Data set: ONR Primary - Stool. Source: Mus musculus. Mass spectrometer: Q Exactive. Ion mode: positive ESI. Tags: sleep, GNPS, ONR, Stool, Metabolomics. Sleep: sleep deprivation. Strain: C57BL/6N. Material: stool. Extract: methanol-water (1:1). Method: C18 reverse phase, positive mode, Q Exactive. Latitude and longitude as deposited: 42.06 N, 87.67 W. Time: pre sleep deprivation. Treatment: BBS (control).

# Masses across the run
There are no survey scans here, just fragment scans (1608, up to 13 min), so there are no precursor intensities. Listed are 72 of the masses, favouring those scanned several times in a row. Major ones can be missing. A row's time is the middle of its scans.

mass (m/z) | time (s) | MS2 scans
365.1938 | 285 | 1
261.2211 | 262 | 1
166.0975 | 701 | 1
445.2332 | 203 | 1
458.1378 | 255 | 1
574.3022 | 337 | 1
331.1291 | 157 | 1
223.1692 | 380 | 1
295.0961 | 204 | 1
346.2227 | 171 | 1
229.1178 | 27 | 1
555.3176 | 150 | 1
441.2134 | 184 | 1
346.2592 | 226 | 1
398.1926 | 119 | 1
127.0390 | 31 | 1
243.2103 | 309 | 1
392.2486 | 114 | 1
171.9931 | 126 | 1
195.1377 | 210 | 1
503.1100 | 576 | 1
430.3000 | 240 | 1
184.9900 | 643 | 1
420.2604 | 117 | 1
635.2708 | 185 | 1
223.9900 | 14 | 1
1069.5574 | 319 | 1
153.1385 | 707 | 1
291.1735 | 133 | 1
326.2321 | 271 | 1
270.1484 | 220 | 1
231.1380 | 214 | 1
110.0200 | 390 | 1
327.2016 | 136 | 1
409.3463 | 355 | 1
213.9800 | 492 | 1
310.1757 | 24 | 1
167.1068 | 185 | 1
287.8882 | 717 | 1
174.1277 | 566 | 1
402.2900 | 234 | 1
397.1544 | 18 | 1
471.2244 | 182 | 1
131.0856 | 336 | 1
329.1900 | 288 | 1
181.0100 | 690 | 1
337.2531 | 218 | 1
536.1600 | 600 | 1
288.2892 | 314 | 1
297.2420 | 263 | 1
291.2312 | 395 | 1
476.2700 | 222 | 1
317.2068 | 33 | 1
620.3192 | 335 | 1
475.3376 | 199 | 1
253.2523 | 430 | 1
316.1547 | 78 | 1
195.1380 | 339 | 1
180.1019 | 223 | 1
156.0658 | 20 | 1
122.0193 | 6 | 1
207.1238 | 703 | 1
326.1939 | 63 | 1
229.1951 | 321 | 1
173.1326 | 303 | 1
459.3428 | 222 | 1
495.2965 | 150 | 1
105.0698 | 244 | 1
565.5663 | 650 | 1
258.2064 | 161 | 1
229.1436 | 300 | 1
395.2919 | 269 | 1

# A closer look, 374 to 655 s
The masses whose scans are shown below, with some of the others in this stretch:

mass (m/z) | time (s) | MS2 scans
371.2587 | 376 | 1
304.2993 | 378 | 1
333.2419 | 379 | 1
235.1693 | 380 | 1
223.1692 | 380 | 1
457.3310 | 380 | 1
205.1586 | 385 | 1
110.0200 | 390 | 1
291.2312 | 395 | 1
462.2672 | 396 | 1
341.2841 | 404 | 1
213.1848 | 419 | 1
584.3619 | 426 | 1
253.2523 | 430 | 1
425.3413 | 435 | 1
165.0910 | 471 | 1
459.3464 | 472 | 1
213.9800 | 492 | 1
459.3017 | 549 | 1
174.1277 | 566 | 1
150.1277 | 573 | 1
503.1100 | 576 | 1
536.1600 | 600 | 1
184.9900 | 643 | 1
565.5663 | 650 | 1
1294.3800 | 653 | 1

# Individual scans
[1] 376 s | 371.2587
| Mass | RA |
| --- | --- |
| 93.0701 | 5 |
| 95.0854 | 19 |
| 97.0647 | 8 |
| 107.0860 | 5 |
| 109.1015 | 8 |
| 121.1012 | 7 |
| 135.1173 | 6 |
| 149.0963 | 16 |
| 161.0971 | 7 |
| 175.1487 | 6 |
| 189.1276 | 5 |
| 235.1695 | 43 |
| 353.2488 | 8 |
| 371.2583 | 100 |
Composition C24H35O3+; not identified further.

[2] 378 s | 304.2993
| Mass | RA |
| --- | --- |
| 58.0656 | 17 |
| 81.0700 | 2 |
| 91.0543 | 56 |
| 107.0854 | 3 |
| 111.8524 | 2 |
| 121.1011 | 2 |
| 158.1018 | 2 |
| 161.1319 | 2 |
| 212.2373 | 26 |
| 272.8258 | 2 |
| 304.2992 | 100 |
Fragment formulas: 212.2373 C14H30N+, 107.0854 C8H11+, 91.0543 C7H7+, 58.0656 C3H8N+. [M]+ of C21H38N: Benzododecinium, CCCCCCCCCCCC[N+](C)(C)Cc1ccccc1, or an isomer much like it. Likely class: Benzene and substituted derivatives.

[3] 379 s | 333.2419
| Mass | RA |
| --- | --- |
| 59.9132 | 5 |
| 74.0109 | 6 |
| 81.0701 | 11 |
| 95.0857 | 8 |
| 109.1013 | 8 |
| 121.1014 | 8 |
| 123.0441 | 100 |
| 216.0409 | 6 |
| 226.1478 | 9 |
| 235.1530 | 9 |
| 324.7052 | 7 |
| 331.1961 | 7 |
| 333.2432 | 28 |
Fragments: 123.0441 C7H7O2+, 121.1014 C9H13+, 81.0701 C6H9+. Composition C21H33O3+; not identified further.

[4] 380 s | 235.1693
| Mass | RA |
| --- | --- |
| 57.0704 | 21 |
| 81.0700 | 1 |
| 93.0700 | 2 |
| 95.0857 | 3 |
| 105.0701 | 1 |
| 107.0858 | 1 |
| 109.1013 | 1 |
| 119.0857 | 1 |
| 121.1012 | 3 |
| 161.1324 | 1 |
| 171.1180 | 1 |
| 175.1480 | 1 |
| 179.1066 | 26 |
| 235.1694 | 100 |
Composition C15H23O2+; not identified further.

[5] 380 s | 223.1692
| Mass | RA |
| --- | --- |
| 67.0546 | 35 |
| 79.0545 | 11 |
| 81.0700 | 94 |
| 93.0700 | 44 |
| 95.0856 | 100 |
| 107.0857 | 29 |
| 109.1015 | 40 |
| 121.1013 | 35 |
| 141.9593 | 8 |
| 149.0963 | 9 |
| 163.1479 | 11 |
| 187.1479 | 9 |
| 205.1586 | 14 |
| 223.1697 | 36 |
Assigned ions: 109.1015 C8H13+, 95.0856 C7H11+, 93.0700 C7H9+, 81.0700 C6H9+. Composition C14H23O2+; not identified further.

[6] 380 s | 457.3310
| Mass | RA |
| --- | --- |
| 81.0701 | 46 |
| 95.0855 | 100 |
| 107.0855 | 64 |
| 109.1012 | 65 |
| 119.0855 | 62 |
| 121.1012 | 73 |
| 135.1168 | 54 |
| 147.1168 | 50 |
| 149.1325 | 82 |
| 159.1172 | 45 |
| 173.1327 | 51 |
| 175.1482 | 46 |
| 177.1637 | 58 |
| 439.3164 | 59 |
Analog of Betulonic acid (C=C(C)C1CCC2(C(=O)O)CCC3(C)C(CCC4C5(C)CCC(=O)C(C)(C)C5CCC43C)C12); mass difference +1.9793, +O -CH2. That gives C29H44O4 ([M+H]+). The link is tentative.

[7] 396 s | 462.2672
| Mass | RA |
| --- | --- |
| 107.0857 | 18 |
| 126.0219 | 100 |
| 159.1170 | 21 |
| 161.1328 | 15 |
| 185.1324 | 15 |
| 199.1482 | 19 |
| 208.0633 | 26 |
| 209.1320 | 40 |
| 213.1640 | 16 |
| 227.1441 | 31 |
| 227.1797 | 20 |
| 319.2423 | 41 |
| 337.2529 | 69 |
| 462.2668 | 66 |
Assigned product ions: 337.2529 C24H33O+, 319.2423 C24H31+, 209.1320 C16H17+, 126.0219 C2H8NO3S+. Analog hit: Taurocholic acid | CC(CCC(O)=NCCS(=O)(=O)O)C1CCC2C3C(O)CC4CC(O)CCC4(C)C3CC(O)C12C | [M+H-2H2O]+ | delta -18.0106 | -H2O. Ion formula C26H40NO4S+. The scaffold is a hypothesis.

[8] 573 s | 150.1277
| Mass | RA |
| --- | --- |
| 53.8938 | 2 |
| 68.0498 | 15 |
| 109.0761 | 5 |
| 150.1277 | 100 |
Composition C10H16N+; not identified further.

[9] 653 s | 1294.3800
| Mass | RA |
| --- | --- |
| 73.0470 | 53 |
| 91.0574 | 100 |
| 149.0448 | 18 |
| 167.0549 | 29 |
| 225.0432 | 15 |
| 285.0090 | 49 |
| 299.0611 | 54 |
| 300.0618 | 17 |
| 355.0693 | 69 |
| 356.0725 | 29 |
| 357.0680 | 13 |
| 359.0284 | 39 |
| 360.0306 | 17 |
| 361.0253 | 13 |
Likely siloxane background ion.

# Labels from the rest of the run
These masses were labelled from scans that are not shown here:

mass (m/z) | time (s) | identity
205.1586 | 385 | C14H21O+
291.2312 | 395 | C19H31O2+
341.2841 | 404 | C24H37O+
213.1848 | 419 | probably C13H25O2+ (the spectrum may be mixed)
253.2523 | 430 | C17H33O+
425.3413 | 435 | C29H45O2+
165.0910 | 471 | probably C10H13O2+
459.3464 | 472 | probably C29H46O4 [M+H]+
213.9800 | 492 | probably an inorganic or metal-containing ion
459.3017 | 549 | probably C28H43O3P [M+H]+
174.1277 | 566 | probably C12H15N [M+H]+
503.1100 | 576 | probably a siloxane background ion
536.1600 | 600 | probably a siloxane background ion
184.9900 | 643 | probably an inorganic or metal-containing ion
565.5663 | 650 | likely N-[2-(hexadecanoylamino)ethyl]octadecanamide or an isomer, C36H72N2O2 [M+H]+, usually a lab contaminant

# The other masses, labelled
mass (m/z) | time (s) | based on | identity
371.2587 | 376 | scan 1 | C24H35O3+
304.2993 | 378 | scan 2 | Benzododecinium or an isomer, C21H38N [M]+, usually a lab contaminant
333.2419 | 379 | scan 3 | C21H33O3+
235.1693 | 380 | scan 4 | C15H23O2+
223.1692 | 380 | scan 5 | C14H23O2+
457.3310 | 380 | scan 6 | probably C29H44O4 [M+H]+
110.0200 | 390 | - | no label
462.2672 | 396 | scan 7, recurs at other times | C26H40NO4S+ (perhaps background, or a peak's tail)
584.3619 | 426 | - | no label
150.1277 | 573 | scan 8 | C10H16N+
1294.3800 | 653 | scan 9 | probably a siloxane background ion